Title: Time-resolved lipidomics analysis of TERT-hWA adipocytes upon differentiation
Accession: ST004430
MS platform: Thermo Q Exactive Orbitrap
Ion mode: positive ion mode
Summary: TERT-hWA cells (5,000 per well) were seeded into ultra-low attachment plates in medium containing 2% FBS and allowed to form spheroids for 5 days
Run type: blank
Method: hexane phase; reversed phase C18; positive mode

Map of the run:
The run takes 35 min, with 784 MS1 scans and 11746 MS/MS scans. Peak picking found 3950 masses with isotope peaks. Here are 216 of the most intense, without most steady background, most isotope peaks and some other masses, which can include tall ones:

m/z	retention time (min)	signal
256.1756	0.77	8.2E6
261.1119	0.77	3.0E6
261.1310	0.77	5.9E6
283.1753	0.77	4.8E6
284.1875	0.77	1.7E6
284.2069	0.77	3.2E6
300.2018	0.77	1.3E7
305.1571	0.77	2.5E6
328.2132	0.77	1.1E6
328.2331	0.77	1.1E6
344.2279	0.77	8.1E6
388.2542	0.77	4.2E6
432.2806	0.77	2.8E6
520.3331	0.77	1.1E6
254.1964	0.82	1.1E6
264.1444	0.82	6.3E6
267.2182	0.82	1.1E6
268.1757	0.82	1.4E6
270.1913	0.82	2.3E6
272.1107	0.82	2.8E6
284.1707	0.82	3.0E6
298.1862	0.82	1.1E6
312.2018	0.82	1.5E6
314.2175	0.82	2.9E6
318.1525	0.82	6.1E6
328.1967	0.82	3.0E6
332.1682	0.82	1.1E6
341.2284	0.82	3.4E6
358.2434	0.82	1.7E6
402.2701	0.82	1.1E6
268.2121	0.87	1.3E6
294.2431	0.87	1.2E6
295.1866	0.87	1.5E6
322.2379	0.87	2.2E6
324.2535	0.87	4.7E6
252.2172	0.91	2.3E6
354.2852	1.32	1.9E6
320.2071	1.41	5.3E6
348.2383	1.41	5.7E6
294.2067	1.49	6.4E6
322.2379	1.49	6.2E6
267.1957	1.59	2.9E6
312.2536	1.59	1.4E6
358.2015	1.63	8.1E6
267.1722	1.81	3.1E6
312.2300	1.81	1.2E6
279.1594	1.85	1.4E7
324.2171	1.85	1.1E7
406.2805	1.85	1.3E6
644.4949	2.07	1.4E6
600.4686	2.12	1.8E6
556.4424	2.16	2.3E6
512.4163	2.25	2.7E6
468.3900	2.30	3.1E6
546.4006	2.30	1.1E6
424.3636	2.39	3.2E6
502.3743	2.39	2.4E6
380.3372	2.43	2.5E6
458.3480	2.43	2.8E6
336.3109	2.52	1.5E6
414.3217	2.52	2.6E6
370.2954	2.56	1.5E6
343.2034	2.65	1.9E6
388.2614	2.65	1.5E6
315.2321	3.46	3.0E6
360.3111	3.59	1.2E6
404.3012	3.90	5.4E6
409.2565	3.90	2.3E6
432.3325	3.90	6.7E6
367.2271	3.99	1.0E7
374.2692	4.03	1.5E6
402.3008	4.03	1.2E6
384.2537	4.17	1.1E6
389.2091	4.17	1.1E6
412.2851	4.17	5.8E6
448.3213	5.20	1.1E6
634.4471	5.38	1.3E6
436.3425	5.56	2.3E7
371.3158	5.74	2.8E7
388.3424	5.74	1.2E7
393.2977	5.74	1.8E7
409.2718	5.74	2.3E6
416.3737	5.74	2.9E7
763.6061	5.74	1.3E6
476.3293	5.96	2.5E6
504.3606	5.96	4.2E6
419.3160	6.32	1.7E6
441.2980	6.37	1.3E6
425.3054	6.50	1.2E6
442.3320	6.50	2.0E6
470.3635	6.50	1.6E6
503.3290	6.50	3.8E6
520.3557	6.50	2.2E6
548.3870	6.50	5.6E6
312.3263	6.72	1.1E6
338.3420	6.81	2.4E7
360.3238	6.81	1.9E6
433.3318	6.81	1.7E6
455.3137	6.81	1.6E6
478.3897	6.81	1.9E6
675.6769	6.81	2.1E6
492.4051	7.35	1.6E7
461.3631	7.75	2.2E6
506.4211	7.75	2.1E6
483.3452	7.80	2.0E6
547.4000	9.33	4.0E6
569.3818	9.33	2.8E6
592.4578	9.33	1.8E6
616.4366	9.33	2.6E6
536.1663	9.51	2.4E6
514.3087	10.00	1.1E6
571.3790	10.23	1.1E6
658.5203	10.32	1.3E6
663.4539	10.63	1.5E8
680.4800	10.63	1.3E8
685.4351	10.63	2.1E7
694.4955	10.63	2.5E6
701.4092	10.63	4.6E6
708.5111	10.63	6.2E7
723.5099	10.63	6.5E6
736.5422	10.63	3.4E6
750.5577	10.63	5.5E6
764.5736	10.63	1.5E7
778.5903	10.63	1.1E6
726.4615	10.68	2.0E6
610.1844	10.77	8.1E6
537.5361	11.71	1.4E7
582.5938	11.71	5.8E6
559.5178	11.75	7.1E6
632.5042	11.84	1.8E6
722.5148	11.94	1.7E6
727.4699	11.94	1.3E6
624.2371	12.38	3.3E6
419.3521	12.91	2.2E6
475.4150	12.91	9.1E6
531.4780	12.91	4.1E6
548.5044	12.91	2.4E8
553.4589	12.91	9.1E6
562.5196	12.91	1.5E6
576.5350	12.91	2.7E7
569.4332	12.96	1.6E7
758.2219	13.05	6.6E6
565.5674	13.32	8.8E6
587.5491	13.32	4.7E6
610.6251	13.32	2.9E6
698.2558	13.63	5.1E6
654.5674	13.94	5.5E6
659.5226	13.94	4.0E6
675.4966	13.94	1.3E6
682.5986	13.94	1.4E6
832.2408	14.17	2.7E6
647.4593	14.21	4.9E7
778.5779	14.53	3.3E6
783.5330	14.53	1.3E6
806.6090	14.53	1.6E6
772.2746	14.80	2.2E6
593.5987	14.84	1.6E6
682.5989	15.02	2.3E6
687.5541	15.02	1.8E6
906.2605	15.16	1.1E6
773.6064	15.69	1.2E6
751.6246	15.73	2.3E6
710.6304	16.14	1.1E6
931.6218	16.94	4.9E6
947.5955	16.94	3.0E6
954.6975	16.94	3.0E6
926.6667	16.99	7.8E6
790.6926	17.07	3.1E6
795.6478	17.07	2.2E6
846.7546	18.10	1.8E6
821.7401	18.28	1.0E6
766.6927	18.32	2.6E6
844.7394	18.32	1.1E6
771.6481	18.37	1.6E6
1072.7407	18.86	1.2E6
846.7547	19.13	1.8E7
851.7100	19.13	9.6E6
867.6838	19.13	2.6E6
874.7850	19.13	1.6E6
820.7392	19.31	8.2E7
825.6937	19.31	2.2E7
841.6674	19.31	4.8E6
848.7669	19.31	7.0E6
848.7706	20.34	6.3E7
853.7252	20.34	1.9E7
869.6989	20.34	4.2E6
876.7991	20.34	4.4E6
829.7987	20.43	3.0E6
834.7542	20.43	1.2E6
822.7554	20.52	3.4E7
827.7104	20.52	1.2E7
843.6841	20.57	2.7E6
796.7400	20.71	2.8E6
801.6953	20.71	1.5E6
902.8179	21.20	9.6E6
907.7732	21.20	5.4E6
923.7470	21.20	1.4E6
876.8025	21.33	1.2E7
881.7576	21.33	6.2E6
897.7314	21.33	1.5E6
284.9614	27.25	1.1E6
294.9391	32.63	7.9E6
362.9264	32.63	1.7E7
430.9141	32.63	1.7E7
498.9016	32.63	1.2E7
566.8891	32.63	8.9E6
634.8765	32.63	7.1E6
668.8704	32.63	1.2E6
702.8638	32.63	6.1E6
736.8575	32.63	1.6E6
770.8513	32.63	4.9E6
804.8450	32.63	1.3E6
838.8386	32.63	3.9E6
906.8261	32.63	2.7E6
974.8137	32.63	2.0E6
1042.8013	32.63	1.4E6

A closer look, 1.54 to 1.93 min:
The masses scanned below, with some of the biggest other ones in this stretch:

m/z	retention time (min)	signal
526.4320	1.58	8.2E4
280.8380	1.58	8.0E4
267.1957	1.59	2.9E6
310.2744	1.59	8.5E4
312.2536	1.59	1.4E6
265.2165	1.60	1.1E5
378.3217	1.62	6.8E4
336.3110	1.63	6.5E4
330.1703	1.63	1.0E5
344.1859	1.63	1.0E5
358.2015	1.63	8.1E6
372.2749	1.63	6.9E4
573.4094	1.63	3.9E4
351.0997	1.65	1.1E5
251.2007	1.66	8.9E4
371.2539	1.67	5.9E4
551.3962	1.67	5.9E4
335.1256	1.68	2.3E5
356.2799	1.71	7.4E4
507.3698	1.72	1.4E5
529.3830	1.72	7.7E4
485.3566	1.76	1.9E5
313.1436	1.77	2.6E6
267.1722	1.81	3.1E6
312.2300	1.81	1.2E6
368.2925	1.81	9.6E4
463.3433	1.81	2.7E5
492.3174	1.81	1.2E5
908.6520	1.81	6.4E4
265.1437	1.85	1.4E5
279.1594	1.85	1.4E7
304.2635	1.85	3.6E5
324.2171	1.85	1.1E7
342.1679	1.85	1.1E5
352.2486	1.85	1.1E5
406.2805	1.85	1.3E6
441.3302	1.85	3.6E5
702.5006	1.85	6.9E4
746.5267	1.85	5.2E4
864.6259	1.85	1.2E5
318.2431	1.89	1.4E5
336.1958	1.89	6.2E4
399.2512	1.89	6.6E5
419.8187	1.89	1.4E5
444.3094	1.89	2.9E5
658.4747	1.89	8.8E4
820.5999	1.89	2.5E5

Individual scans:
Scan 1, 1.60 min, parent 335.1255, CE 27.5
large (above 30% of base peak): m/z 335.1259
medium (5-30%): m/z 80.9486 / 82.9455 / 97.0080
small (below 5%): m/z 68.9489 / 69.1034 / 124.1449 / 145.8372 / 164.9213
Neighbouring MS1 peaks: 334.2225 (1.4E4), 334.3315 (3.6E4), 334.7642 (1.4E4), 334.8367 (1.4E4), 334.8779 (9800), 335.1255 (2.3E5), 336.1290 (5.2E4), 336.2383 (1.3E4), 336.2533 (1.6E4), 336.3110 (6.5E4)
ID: Tentative composition C19H20NaO4+. Another ion of the same compound would help confirm this.

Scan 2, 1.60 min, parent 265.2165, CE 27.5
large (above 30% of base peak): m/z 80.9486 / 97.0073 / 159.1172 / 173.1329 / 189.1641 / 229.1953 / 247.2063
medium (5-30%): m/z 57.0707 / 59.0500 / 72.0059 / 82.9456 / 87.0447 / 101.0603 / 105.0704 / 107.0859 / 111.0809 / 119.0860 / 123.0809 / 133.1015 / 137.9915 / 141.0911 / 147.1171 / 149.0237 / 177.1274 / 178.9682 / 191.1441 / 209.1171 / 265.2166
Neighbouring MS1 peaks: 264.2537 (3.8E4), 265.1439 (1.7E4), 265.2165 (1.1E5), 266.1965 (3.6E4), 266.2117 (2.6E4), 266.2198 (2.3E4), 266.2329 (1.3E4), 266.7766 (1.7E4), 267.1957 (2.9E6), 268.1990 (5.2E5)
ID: Composition C17H29O2+; not identified further. Estimated probability 0.95.
Peak assignments: 57.0707 = C4H9+; 59.0500 = C3H7O+; 87.0447 = C4H7O2+; 101.0603 = C5H9O2+; 105.0704 = C8H9+; 107.0859 = C8H11+; 111.0809 = C7H11O+; 119.0860 = C9H11+; 123.0809 = C8H11O+; 133.1015 = C10H13+; 141.0911 = C8H13O2+; 147.1171 = C11H15+; 177.1274 = C12H17O+ loss of C5H12O; 189.1641 = C14H21+ loss of C3H8O2; 191.1441 = C13H19O+ loss of C4H10O; 229.1953 = C17H25+ loss of 2 H2O; 247.2063 = C17H27O+ loss of H2O; 265.2166 = C17H29O2+ (precursor)

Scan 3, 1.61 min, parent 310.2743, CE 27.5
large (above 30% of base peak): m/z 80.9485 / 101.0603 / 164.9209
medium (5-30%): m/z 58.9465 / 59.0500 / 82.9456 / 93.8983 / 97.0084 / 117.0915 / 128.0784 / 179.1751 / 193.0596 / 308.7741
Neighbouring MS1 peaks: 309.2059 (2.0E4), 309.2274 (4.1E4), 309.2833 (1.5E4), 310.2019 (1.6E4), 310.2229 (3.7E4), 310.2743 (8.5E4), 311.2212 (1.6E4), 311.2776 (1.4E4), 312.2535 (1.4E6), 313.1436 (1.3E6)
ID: Tentative composition C19H36NO2+. Estimated probability 0.59. The spectrum may be mixed.
Peak assignments: 59.0500 = C3H7O+; 101.0603 = C5H9O2+; 117.0915 = C6H13O2+

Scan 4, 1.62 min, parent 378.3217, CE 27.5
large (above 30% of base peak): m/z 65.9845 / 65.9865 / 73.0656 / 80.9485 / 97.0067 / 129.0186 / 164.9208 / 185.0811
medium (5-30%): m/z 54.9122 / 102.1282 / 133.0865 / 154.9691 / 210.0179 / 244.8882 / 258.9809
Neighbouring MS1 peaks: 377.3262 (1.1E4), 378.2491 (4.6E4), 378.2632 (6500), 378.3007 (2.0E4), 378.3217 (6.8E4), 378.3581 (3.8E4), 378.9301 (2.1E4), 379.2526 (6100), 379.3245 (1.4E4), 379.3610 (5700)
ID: Tentative composition C20H44NO5+. This spectrum alone may not be enough to confirm it. Some main peaks are unassigned, so the spectrum may be mixed. The spectrum may be mixed.

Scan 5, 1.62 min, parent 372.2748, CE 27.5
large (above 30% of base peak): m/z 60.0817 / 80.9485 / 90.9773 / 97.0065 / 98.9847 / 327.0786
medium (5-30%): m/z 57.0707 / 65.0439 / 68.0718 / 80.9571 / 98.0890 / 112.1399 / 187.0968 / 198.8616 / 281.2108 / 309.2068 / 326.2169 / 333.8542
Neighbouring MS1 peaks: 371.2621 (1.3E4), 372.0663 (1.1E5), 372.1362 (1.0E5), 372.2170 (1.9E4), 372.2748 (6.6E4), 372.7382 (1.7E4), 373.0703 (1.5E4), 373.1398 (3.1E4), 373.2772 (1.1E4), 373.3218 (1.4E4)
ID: Tentative composition C20H38NO5+. Some main peaks are unassigned, so the spectrum may be mixed. The spectrum may be mixed.

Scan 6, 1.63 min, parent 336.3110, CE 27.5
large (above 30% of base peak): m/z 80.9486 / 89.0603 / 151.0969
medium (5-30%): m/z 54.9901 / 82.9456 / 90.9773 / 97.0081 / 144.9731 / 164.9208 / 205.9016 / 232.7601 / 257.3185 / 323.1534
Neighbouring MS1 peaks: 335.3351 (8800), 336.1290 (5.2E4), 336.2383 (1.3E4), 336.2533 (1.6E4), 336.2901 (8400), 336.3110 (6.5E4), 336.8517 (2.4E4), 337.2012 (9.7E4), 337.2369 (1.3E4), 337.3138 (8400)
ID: Tentative composition C18H42NO4+. This scan alone may not settle the call. Some main peaks are unassigned, so the spectrum may be mixed. The spectrum may be mixed.

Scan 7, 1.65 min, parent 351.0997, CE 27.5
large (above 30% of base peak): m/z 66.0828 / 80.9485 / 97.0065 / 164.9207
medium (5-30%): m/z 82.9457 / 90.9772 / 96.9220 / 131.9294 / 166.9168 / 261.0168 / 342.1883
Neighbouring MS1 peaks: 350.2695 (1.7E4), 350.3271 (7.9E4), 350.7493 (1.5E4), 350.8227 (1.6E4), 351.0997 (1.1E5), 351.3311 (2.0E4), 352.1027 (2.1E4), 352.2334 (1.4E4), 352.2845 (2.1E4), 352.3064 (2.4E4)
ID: Composition C19H20KO4+; not identified further. Another ion of the same compound would help confirm this. Some main peaks are unassigned, so the spectrum may be mixed.

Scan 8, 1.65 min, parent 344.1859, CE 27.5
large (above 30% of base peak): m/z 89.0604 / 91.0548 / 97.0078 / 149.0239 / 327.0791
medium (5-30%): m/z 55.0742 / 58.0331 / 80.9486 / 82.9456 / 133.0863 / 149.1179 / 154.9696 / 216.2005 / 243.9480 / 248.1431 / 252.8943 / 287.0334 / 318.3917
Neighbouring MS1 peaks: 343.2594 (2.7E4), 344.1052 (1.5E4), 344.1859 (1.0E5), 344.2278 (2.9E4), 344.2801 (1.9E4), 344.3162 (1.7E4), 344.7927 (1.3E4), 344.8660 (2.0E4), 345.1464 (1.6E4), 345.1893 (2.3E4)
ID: Tentative composition C20H26NO4+. This scan alone may not settle the call. Estimated probability 0.85.
Peak assignments: 91.0548 = C7H7+; 149.0239 = C8H5O3+; 149.1179 = C7H17O3+; 248.1431 = C18H18N+

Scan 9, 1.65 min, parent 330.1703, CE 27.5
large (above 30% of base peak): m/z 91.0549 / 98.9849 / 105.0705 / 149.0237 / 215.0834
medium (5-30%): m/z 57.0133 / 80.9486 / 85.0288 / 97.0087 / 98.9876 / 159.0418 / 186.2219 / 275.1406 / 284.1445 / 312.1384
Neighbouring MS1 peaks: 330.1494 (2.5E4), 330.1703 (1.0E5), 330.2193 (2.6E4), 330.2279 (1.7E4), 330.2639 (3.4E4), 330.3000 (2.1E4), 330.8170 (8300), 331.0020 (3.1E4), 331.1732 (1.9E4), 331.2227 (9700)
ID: Tentatively Benzyl butyl phthalate, CCCCOC(=O)c1ccccc1C(=O)OCc1ccccc1 or a related isomer (C19H20O4, [M+NH4]+). Another ion of the same compound would help confirm this. Estimated probability 0.55. The spectrum may be mixed.
Peak assignments: 85.0288 = C4H5O2+; 91.0549 = C7H7+; 105.0705 = C8H9+; 149.0237 = C8H5O3+

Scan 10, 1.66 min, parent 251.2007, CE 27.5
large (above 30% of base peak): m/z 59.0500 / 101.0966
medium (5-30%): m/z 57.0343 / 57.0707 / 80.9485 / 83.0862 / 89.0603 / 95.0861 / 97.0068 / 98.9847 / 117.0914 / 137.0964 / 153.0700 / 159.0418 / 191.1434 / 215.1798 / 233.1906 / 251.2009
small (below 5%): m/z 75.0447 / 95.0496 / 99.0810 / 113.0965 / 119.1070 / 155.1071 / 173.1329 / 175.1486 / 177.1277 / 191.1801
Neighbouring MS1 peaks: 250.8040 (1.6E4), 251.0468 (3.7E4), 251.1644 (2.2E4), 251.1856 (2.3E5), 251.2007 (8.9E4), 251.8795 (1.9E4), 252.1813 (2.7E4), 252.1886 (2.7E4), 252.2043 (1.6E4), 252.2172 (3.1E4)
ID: Ion C16H27O2+, likely [M+H]+ of C16H26O2; structure open. Estimated probability 0.74. The spectrum may be mixed.
Peak assignments: 57.0343 = C3H5O+; 57.0707 = C4H9+; 59.0500 = C3H7O+; 83.0862 = C6H11+; 95.0861 = C7H11+; 101.0966 = C6H13O+; 117.0914 = C6H13O2+; 137.0964 = C9H13O+; 155.1071 = C9H15O2+ loss of C7H12; 175.1486 = C13H19+ loss of C3H8O2; 177.1277 = C12H17O+ loss of C4H10O; 191.1434 = C13H19O+ loss of C3H8O; 215.1798 = C16H23+ loss of 2 H2O; 233.1906 = C16H25O+ loss of H2O; 251.2009 = C16H27O2+ (precursor)
Chance of each structure for C16H26O2 [M+H]+: Sclareolide, CC1(C)CCCC2(C)C1CCC1(C)OC(=O)CC12 0.06; CC1(C)OC2(O)C3CCCCC3C3CCC1C32C 0.04; other 0.90

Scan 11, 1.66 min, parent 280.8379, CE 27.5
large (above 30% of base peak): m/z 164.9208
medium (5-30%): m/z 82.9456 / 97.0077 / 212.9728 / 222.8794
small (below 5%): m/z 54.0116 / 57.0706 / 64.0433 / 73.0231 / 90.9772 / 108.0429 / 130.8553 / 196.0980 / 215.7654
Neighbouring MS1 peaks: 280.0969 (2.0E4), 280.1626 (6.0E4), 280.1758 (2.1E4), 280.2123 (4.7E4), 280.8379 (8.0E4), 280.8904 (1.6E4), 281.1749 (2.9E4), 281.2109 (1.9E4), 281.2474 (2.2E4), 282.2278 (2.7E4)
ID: Reads as inorganic or metal-containing ion. Estimated probability 0.80. The spectrum may be mixed.

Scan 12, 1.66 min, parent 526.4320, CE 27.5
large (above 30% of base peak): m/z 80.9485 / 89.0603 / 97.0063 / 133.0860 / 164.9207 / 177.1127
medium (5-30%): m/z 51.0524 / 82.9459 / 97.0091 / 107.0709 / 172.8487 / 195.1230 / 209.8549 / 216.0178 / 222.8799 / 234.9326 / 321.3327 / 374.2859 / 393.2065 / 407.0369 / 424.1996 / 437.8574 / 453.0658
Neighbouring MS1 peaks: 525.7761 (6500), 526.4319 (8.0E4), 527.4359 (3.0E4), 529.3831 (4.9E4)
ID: Composition C27H60NO8+; not identified further. This scan alone may not settle the call. Some main peaks are unassigned, so the spectrum may be mixed.

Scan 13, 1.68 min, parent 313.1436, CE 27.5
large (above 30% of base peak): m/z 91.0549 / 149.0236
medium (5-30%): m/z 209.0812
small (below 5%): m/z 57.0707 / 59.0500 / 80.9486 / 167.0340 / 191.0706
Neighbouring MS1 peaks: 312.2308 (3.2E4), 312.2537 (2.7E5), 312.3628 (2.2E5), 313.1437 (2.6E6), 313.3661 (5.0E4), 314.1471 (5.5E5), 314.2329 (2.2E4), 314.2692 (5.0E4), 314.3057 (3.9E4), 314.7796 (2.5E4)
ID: Likely Benzyl butyl phthalate, CCCCOC(=O)c1ccccc1C(=O)OCc1ccccc1 or a close isomer (C19H20O4, [M+H]+). Estimated probability 0.83. Class: Benzene and substituted derivatives.
Peak assignments: 91.0549 = C7H7+; 149.0236 = C8H5O3+; 191.0706 = C11H11O3+; 209.0812 = C11H13O4+

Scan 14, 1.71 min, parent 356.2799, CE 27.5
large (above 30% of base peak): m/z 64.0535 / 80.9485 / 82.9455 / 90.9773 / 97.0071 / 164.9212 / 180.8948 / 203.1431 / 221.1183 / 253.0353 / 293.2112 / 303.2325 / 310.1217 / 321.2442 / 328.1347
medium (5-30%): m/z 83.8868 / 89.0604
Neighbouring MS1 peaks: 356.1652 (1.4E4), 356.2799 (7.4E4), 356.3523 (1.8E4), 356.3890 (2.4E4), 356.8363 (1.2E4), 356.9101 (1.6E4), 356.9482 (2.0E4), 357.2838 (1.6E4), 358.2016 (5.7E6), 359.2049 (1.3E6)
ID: Tentative composition C20H38NO4+. This scan alone may not settle the call. The spectrum may be mixed.

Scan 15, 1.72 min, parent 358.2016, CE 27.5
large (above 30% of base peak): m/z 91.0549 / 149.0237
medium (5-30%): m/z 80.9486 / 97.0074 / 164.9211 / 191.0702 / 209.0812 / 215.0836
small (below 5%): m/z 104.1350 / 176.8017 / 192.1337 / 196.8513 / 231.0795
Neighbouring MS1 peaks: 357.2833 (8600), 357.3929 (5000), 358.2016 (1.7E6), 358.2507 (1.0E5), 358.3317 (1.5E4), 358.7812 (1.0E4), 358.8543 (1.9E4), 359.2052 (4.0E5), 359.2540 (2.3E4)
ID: Tentative composition C21H28NO4+. This scan alone may not settle the call. Estimated probability 0.82.
Peak assignments: 91.0549 = C7H7+; 149.0237 = C8H5O3+; 191.0702 = C11H11O3+; 209.0812 = C11H13O4+

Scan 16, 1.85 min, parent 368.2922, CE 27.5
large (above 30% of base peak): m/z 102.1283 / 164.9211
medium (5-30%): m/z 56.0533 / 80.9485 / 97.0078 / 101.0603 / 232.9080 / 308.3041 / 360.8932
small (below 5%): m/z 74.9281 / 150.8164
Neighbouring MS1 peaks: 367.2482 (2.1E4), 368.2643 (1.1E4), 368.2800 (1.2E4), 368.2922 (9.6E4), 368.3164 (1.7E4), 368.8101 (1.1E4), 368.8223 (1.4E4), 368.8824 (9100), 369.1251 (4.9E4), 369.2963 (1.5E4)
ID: Low-mass fragments fit 102.1283 C6H16N+, 101.0603 C5H9O2+.

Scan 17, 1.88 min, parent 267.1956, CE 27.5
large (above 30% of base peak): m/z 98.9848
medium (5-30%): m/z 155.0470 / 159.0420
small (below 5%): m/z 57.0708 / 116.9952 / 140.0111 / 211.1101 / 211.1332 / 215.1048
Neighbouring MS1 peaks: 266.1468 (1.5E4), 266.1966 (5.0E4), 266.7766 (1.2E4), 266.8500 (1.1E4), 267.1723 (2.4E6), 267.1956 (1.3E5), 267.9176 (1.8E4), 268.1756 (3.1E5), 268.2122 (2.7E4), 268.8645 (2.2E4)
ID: Tentative composition C16H27O3+. This scan alone may not settle the call. Some main peaks are unassigned, so the spectrum may be mixed. The spectrum may be mixed.

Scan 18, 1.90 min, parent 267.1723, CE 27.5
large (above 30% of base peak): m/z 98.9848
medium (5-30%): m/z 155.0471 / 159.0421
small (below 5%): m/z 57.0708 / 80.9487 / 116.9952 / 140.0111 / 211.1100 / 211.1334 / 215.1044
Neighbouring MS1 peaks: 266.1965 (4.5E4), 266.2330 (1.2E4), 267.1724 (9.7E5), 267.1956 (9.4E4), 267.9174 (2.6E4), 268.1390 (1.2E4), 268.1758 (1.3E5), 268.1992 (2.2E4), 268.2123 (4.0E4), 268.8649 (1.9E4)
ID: Likely Tributyl phosphate, CCCCOP(=O)(OCCCC)OCCCC or a close isomer (C12H27O4P, [M+H]+). Estimated probability 0.77. Class: Organic phosphoric acids and derivatives.
Peak assignments: 98.9848 = H4O4P+; 155.0471 = C4H12O4P+
Chance of each structure for C12H27O4P [M+H]+: Tributyl phosphate, CCCCOP(=O)(OCCCC)OCCCC 0.41; Triisobutyl phosphate, CC(C)COP(=O)(OCC(C)C)OCC(C)C 0.04; other 0.55

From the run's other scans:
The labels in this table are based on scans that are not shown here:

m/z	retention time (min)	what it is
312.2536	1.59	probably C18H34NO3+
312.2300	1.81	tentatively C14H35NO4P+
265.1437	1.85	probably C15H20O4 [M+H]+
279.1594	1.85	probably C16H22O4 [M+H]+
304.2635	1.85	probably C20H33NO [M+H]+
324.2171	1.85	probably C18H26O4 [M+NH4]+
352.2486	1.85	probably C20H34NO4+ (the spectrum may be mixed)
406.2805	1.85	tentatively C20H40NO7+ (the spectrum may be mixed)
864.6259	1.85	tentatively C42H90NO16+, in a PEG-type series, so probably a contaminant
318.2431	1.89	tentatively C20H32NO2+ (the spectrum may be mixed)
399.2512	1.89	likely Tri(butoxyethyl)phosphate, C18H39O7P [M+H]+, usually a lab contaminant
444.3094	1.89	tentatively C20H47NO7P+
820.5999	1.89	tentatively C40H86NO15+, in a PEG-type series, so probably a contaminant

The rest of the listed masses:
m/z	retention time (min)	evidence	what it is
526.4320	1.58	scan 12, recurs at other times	probably C27H60NO8+ (the spectrum may be mixed) (perhaps background, or a peak's tail)
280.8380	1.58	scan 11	probably an inorganic or metal-containing ion
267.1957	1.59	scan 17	tentatively C16H27O3+ (the spectrum may be mixed)
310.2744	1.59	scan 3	tentatively C19H36NO2+ (the spectrum may be mixed), in a PEG-type series, so probably a contaminant
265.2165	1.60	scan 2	C17H29O2+
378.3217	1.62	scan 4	tentatively C20H44NO5+ (the spectrum may be mixed)
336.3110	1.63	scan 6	tentatively C18H42NO4+ (the spectrum may be mixed)
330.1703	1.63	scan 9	tentatively Benzyl butyl phthalate or an isomer, C19H20O4 [M+NH4]+ (the spectrum may be mixed), usually a lab contaminant
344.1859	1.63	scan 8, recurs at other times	tentatively C20H26NO4+ (perhaps background, or a peak's tail)
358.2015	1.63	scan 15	tentatively C21H28NO4+
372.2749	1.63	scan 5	tentatively C20H38NO5+ (the spectrum may be mixed)
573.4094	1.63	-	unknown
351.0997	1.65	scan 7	probably C19H20KO4+ (the spectrum may be mixed)
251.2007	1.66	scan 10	probably C16H26O2 [M+H]+ (the spectrum may be mixed)
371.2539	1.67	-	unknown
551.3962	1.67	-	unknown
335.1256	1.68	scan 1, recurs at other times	tentatively C19H20NaO4+ (perhaps background, or a peak's tail)
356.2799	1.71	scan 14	tentatively C20H38NO4+ (the spectrum may be mixed)
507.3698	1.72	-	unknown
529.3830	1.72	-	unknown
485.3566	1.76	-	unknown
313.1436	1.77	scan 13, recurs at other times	likely Benzyl butyl phthalate or an isomer, C19H20O4 [M+H]+, usually a lab contaminant (perhaps background, or a peak's tail)
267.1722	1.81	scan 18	likely Tributyl phosphate or an isomer, C12H27O4P [M+H]+, usually a lab contaminant
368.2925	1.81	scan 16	unknown
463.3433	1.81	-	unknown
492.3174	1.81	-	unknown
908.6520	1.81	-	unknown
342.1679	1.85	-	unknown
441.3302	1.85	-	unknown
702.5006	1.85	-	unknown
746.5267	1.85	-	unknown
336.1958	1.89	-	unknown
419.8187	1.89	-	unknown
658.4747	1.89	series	likely a PEG-type polymer or detergent, one of a series 44.026 Da apart in neutral mass